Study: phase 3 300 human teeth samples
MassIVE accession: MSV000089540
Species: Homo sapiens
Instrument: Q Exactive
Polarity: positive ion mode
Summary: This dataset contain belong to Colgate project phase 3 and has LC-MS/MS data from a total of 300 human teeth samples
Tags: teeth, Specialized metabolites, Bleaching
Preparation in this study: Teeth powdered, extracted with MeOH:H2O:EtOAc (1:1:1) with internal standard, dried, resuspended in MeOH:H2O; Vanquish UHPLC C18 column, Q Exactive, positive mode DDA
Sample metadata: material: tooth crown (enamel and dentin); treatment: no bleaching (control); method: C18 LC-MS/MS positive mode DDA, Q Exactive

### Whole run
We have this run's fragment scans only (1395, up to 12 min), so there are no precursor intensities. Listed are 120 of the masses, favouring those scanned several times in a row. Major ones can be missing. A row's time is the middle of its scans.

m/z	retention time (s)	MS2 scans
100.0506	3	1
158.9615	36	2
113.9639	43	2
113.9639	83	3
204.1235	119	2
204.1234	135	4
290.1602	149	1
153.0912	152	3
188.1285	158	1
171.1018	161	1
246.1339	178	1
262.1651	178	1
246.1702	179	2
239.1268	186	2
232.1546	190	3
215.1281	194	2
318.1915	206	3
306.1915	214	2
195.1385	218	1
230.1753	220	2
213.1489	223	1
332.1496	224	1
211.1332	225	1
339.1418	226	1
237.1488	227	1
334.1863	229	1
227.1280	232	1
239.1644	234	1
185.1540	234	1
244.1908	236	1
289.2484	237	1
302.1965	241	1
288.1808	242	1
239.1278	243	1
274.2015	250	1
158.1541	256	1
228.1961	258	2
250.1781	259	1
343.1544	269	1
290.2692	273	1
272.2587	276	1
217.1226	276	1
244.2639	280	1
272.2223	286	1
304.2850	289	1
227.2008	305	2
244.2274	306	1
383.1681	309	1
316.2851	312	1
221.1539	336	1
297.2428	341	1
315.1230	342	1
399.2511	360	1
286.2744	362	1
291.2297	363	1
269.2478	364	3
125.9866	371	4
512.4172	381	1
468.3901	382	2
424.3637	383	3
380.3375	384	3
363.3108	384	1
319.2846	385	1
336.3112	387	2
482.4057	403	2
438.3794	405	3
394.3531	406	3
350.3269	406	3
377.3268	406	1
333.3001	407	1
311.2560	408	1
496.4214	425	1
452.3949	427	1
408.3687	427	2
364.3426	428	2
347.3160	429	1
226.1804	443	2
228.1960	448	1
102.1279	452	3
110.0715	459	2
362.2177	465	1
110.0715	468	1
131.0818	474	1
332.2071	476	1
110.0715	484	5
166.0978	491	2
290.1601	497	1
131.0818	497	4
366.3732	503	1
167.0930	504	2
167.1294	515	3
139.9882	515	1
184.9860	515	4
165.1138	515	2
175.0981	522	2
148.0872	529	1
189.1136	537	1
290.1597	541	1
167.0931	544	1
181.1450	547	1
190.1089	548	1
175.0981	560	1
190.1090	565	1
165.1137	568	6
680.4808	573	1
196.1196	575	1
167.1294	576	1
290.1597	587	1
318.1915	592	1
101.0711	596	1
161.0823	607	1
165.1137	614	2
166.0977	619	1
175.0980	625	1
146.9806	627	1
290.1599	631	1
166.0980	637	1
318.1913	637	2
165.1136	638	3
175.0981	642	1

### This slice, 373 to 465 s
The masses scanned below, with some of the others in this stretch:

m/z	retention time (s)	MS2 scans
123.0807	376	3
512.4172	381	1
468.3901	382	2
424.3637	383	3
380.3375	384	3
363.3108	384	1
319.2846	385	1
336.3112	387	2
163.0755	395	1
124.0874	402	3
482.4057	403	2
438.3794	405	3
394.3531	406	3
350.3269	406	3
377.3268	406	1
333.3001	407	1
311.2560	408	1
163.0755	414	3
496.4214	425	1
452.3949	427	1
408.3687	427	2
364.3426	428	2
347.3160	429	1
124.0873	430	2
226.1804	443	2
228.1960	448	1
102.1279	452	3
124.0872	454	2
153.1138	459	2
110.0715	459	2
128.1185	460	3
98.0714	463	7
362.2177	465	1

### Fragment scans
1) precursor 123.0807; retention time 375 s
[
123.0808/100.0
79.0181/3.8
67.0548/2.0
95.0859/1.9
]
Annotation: Ion C8H11O+, likely [M+H]+ of C8H10O; structure open.
Annotated peaks: 123.0808: precursor; 95.0859: C7H11+ loss of CO; 79.0181: C5H3O+ loss of C3H8; 67.0548: C5H7+ loss of C3H4O
Chance of each structure for C8H10O [M+H]+: 0.43 2-Phenylethanol, OCCc1ccccc1; 0.20 4-Methylbenzyl alcohol, Cc1ccc(CO)cc1; 0.08 2-Methylbenzyl alcohol, Cc1ccccc1CO; 0.29 other

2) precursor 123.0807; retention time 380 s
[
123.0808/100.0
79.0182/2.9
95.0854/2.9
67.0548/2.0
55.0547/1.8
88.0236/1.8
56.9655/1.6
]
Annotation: Ion C8H11O+, likely [M+H]+ of C8H10O; structure open.
Annotated peaks: 123.0808: precursor; 95.0854: C7H11+ loss of CO; 79.0182: C5H3O+ loss of C3H8; 67.0548: C5H7+ loss of C3H4O; 55.0547: C4H7+ loss of C4H4O
Chance of each structure for C8H10O [M+H]+: 0.34 2-Phenylethanol, OCCc1ccccc1; 0.05 4-methylcyclohexa-1,3-diene-1-carbaldehyde, CC1=CC=C(C=O)CC1; 0.05 7-methylbicyclo[3.2.0]hept-3-en-6-one, CC1C(=O)C2C=CCC12; 0.56 other

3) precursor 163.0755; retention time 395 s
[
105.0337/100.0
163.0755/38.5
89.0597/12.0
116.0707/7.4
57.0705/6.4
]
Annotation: The ion is C10H11O2+.
Annotated peaks: 163.0755: precursor; 105.0337: C7H5O+ loss of C3H6O
Chance of each structure for C10H10O2 [M+H]+: 0.48 Benzoylacetone, CC(=O)CC(=O)c1ccccc1; 0.10 Allyl benzoate, C=CCOC(=O)c1ccccc1; 0.42 other

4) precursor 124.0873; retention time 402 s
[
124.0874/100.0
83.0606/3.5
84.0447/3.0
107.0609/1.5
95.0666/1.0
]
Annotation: The ion is C6H10N3+. Class: Diazines.
Annotated peaks: 124.0874: precursor; 107.0609: C6H7N2+ loss of NH3; 83.0606: C4H7N2+ loss of C2H3N

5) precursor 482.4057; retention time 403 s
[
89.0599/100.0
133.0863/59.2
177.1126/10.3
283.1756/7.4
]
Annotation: Ion C25H56NO7+, likely [M+NH4]+ of C25H52O7; structure open. Class: Organooxygen compounds.
Annotated peaks: 283.1756: C12H27O7+
Chance of each structure for C25H52O7 [M+NH4]+: 0.28 CCCCCCCCCCCCCOCCOCCOCCOCCOCCOCCO; 0.06 CCCCCCCCCCCC(C)OCCOCCOCCOCCOCCOCCO (in silico); 0.66 other

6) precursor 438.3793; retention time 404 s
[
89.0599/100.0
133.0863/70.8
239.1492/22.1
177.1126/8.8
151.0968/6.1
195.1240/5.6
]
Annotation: Ion C23H52NO6+, likely [M+NH4]+ of C23H48O6; structure open. Class: Organooxygen compounds.
Annotated peaks: 239.1492: C10H23O6+; 195.1240: C8H19O5+; 151.0968: C6H15O4+
Chance of each structure for C23H48O6 [M+NH4]+: 0.13 2-[2-[2-[2-(2-tridecoxyethoxy)ethoxy]ethoxy]ethoxy]ethanol, CCCCCCCCCCCCCOCCOCCOCCOCCOCCO; 0.08 CCCCCCCCCCCC(C)OCCOCCOCCOCCOCCO (in silico); 0.03 CCCCCCCC(CCCCC)OCCOCCOCCOCCOCCO; 0.76 other

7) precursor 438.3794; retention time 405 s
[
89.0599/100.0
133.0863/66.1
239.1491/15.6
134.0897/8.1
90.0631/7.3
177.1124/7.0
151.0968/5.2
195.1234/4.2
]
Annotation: Ion C23H52NO6+, likely [M+NH4]+ of C23H48O6; structure open. Class: Organooxygen compounds.
Annotated peaks: 239.1491: C10H23O6+; 195.1234: C8H19O5+; 151.0968: C6H15O4+
Chance of each structure for C23H48O6 [M+NH4]+: 0.13 2-[2-[2-[2-(2-tridecoxyethoxy)ethoxy]ethoxy]ethoxy]ethanol, CCCCCCCCCCCCCOCCOCCOCCOCCOCCO; 0.08 CCCCCCCCCCCC(C)OCCOCCOCCOCCOCCO (in silico); 0.03 CCCCCCCC(CCCCC)OCCOCCOCCOCCOCCO; 0.76 other

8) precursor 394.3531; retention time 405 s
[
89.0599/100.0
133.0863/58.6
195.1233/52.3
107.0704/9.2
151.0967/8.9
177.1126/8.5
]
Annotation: Ion C21H48NO5+, likely [M+NH4]+ of C21H44O5; structure open. Class: Organooxygen compounds.
Annotated peaks: 195.1233: C8H19O5+; 151.0967: C6H15O4+; 107.0704: C4H11O3+
Chance of each structure for C21H44O5 [M+NH4]+: 0.13 2-[2-[2-(2-tridecoxyethoxy)ethoxy]ethoxy]ethanol, CCCCCCCCCCCCCOCCOCCOCCOCCO; 0.06 2-[2-[2-(2-tridecan-7-yloxyethoxy)ethoxy]ethoxy]ethanol, CCCCCCC(CCCCCC)OCCOCCOCCOCCO; 0.04 CCCCCCCCCCCC(C)OCCOCCOCCOCCO (in silico); 0.77 other

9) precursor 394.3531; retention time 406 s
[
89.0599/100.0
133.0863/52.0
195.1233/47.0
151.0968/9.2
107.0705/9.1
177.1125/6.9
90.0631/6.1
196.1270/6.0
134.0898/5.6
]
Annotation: Ion C21H48NO5+, likely [M+NH4]+ of C21H44O5; structure open. Class: Organooxygen compounds.
Annotated peaks: 195.1233: C8H19O5+; 151.0968: C6H15O4+; 107.0705: C4H11O3+
Chance of each structure for C21H44O5 [M+NH4]+: 0.13 2-[2-[2-(2-tridecoxyethoxy)ethoxy]ethoxy]ethanol, CCCCCCCCCCCCCOCCOCCOCCOCCO; 0.06 2-[2-[2-(2-tridecan-7-yloxyethoxy)ethoxy]ethoxy]ethanol, CCCCCCC(CCCCCC)OCCOCCOCCOCCO; 0.04 CCCCCCCCCCCC(C)OCCOCCOCCOCCO (in silico); 0.77 other

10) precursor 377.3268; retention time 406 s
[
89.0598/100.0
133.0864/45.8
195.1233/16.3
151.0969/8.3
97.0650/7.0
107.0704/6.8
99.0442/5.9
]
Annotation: Elutes with scan 8, and together they fit one molecule, C21H44O5, as [M+NH4]+ there and [M+H]+ here. Tentatively 2-[2-[2-(2-tridecoxyethoxy)ethoxy]ethoxy]ethanol, CCCCCCCCCCCCCOCCOCCOCCOCCO or a related isomer (C21H44O5, [M+H]+). Class: Organooxygen compounds.
Annotated peaks: 195.1233: C8H19O5+; 151.0969: C6H15O4+; 107.0704: C4H11O3+; 99.0442: C5H7O2+; 97.0650: C6H9O+
Chance of each structure for C21H44O5 [M+H]+: 0.42 2-[2-[2-(2-tridecoxyethoxy)ethoxy]ethoxy]ethanol, CCCCCCCCCCCCCOCCOCCOCCOCCO; 0.58 other

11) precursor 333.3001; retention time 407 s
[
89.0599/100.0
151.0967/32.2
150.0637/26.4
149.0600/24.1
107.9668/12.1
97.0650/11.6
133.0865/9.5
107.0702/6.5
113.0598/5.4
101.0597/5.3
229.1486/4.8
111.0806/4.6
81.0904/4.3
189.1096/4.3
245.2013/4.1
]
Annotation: Tentatively 2-[2-(2-tridecoxyethoxy)ethoxy]ethanol, CCCCCCCCCCCCCOCCOCCOCCO or a related isomer (C19H40O4, [M+H]+). Class: Organooxygen compounds.
Annotated peaks: 151.0967: C6H15O4+; 113.0598: C6H9O2+; 111.0806: C7H11O+; 107.0702: C4H11O3+; 101.0597: C5H9O2+; 97.0650: C6H9O+

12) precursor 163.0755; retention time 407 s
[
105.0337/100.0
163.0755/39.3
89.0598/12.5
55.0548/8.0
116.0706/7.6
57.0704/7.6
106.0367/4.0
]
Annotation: The ion is C10H11O2+.
Annotated peaks: 163.0755: precursor; 105.0337: C7H5O+ loss of C3H6O; 55.0548: C4H7+

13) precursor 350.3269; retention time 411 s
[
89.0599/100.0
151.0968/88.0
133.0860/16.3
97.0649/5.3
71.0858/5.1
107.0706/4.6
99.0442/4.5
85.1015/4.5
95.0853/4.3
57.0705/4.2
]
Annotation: Elutes with scan 11, and together they fit one molecule, C19H40O4, as [M+H]+ there and [M+NH4]+ here. So this ion is probably C19H44NO4+.
Annotated peaks: 151.0968: C6H15O4+; 107.0706: C4H11O3+; 99.0442: C5H7O2+; 97.0649: C6H9O+; 95.0853: C7H11+; 85.1015: C6H13+; 71.0858: C5H11+; 57.0705: C4H9+
Chance of each structure for C19H40O4 [M+NH4]+: 0.50 2-[2-(2-tridecoxyethoxy)ethoxy]ethanol, CCCCCCCCCCCCCOCCOCCOCCO; 0.09 2-[2-(2-tridecan-2-yloxyethoxy)ethoxy]ethanol, CCCCCCCCCCCC(C)OCCOCCOCCO; 0.41 other

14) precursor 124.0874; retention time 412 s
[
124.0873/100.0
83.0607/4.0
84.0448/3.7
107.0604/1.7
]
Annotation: The ion is C6H10N3+. Class: Diazines.
Annotated peaks: 124.0873: precursor; 107.0604: C6H7N2+ loss of NH3; 83.0607: C4H7N2+ loss of C2H3N

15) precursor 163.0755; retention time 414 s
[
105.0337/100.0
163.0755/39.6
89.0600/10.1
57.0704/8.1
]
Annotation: The ion is C10H11O2+.
Annotated peaks: 163.0755: precursor; 105.0337: C7H5O+ loss of C3H6O

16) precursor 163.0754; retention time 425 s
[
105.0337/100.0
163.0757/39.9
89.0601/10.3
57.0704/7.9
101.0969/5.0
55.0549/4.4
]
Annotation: The ion is C10H11O2+.
Annotated peaks: 163.0757: precursor; 105.0337: C7H5O+ loss of C3H6O; 55.0549: C4H7+

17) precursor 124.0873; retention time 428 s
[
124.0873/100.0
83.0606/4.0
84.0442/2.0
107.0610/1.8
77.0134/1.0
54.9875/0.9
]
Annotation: The ion is C6H10N3+.
Annotated peaks: 124.0873: precursor; 107.0610: C6H7N2+ loss of NH3; 83.0606: C4H7N2+ loss of C2H3N

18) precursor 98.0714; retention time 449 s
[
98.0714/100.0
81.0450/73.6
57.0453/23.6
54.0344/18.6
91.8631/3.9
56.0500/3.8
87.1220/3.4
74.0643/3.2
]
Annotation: The ion is C4H8N3+.
Annotated peaks: 98.0714: precursor; 81.0450: C4H5N2+ loss of NH3; 57.0453: C2H5N2+ loss of C2H3N; 56.0500: C3H6N+ loss of CH2N2; 54.0344: C3H4N+ loss of CH4N2

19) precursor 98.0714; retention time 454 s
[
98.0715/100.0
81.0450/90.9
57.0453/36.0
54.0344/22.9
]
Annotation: The ion is C4H8N3+.
Annotated peaks: 98.0715: precursor; 81.0450: C4H5N2+ loss of NH3; 57.0453: C2H5N2+ loss of C2H3N; 54.0344: C3H4N+ loss of CH4N2

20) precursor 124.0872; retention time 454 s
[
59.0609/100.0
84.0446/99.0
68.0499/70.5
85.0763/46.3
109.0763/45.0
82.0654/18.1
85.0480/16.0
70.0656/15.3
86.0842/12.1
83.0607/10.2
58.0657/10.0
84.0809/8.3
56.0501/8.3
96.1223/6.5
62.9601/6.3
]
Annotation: The ion is C6H10N3+.
Annotated peaks: 85.0763: C4H9N2+ loss of C2HN; 84.0809: C5H10N+ loss of CN2; 83.0607: C4H7N2+ loss of C2H3N; 82.0654: C5H8N+ loss of CH2N2; 70.0656: C4H8N+ loss of C2H2N2; 68.0499: C4H6N+ loss of C2H4N2; 59.0609: C2H7N2+ loss of C4H3N; 58.0657: C3H8N+ loss of C3H2N2; 56.0501: C3H6N+ loss of C3H4N2

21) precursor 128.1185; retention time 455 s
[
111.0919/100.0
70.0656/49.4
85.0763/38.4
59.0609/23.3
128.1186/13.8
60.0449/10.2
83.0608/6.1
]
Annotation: The ion is C6H14N3+.
Annotated peaks: 128.1186: precursor; 111.0919: C6H11N2+ loss of NH3; 85.0763: C4H9N2+ loss of C2H5N; 83.0608: C4H7N2+ loss of C2H7N; 70.0656: C4H8N+ loss of C2H6N2; 59.0609: C2H7N2+ loss of C4H7N
Chance of each structure for C6H13N3 [M+H]+: 0.10 2-(2-methyl-4,5-dihydroimidazol-1-yl)ethanamine, CC1=NCCN1CCN; 0.90 other

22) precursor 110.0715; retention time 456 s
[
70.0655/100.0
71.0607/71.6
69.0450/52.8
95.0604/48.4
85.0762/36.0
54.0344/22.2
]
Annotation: The ion is C5H8N3+.
Annotated peaks: 71.0607: C3H7N2+ loss of C2HN; 70.0655: C4H8N+ loss of CN2; 69.0450: C3H5N2+ loss of C2H3N; 54.0344: C3H4N+ loss of C2H4N2

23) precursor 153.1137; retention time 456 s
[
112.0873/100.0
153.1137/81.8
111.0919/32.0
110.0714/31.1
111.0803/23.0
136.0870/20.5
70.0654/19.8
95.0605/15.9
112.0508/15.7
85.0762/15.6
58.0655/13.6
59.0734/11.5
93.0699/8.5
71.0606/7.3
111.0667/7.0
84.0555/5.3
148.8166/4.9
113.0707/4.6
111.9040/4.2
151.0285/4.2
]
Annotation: The ion is C7H13N4+.
Annotated peaks: 153.1137: precursor; 136.0870: C7H10N3+ loss of NH3; 112.0873: C5H10N3+ loss of C2H3N; 111.0919: C6H11N2+ loss of CH2N2; 111.0667: C4H7N4+ loss of C3H6; 110.0714: C5H8N3+ loss of C2H5N; 95.0605: C5H7N2+ loss of C2H6N2; 85.0762: C4H9N2+ loss of C3H4N2; 84.0555: C3H6N3+ loss of C4H7N; 71.0606: C3H7N2+ loss of C4H6N2; 70.0654: C4H8N+ loss of C3H5N3; 58.0655: C3H8N+ loss of C4H5N3

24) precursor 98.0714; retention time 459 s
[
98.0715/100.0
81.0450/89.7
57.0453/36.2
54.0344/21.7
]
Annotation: The ion is C4H8N3+.
Annotated peaks: 98.0715: precursor; 81.0450: C4H5N2+ loss of NH3; 57.0453: C2H5N2+ loss of C2H3N; 54.0344: C3H4N+ loss of CH4N2

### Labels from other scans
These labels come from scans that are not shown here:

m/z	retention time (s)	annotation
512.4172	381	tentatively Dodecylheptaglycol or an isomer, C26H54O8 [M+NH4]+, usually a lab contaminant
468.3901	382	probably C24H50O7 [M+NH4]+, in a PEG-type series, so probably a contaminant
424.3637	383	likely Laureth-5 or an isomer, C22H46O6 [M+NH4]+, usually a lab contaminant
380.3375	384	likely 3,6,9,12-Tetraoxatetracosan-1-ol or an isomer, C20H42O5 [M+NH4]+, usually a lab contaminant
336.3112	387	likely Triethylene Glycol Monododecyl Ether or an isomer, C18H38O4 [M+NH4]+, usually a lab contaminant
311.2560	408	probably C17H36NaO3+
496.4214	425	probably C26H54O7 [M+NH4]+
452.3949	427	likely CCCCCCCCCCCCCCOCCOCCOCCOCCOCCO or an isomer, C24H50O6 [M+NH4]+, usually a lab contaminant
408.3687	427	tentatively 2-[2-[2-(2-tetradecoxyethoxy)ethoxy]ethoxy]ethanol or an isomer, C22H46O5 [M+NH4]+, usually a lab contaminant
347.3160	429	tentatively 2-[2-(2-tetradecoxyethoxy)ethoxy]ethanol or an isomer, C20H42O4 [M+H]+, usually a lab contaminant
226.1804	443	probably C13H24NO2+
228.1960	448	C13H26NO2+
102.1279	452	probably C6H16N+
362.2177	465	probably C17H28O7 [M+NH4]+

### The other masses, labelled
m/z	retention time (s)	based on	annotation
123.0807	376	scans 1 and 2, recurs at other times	probably C8H10O [M+H]+ (perhaps background, or a peak's tail)
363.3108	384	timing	probably [M+H]+ of the molecule that gives 380.3375 (likely 3,6,9,12-Tetraoxatetracosan-1-ol or an isomer), usually a lab contaminant
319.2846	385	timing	probably [M+H]+ of the molecule that gives 336.3112 (likely Triethylene Glycol Monododecyl Ether or an isomer), usually a lab contaminant
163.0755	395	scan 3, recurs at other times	C10H11O2+ (perhaps background, or a peak's tail)
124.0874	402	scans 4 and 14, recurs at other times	C6H10N3+ (perhaps background, or a peak's tail)
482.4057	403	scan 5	probably C25H52O7 [M+NH4]+
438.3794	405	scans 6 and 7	probably C23H48O6 [M+NH4]+
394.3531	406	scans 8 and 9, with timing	probably [M+NH4]+ of the molecule that gives 377.3268 (C21H44O5), usually a lab contaminant
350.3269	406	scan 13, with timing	probably [M+NH4]+ of the molecule that gives 333.3001 (tentatively 2-[2-(2-tridecoxyethoxy)ethoxy]ethanol or an isomer), usually a lab contaminant
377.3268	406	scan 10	tentatively 2-[2-[2-(2-tridecoxyethoxy)ethoxy]ethoxy]ethanol or an isomer, C21H44O5 [M+H]+, usually a lab contaminant
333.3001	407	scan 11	tentatively 2-[2-(2-tridecoxyethoxy)ethoxy]ethanol or an isomer, C19H40O4 [M+H]+, usually a lab contaminant
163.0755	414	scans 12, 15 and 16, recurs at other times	C10H11O2+ (perhaps background, or a peak's tail)
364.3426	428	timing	probably [M+NH4]+ of the molecule that gives 347.3160 (tentatively 2-[2-(2-tetradecoxyethoxy)ethoxy]ethanol or an isomer), usually a lab contaminant
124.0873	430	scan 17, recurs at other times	C6H10N3+ (perhaps background, or a peak's tail)
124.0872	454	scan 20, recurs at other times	C6H10N3+ (perhaps background, or a peak's tail)
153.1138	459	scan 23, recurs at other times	C7H13N4+ (perhaps background, or a peak's tail)
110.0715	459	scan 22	C5H8N3+
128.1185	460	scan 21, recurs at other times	C6H14N3+ (perhaps background, or a peak's tail)
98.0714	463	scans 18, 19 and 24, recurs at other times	C4H8N3+ (perhaps background, or a peak's tail)

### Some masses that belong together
- At 384 s, 2 masses probably come from one molecule, likely 3,6,9,12-Tetraoxatetracosan-1-ol or an isomer (C20H42O5), usually a lab contaminant: 380.3375 [M+NH4]+ and 363.3108 [M+H]+.
- At 387 s, 2 masses probably come from one molecule, likely Triethylene Glycol Monododecyl Ether or an isomer (C18H38O4), usually a lab contaminant: 336.3112 [M+NH4]+ and 319.2846 [M+H]+.
- At 406 s, 2 masses probably come from one molecule, tentatively 2-[2-[2-(2-tridecoxyethoxy)ethoxy]ethoxy]ethanol or an isomer (C21H44O5), usually a lab contaminant: 377.3268 [M+H]+ and 394.3531 [M+NH4]+.
- At 407 s, 2 masses probably come from one molecule, tentatively 2-[2-(2-tridecoxyethoxy)ethoxy]ethanol or an isomer (C19H40O4), usually a lab contaminant: 333.3001 [M+H]+ and 350.3269 [M+NH4]+.
- At 429 s, 2 masses probably come from one molecule, tentatively 2-[2-(2-tetradecoxyethoxy)ethoxy]ethanol or an isomer (C20H42O4), usually a lab contaminant: 347.3160 [M+H]+ and 364.3426 [M+NH4]+.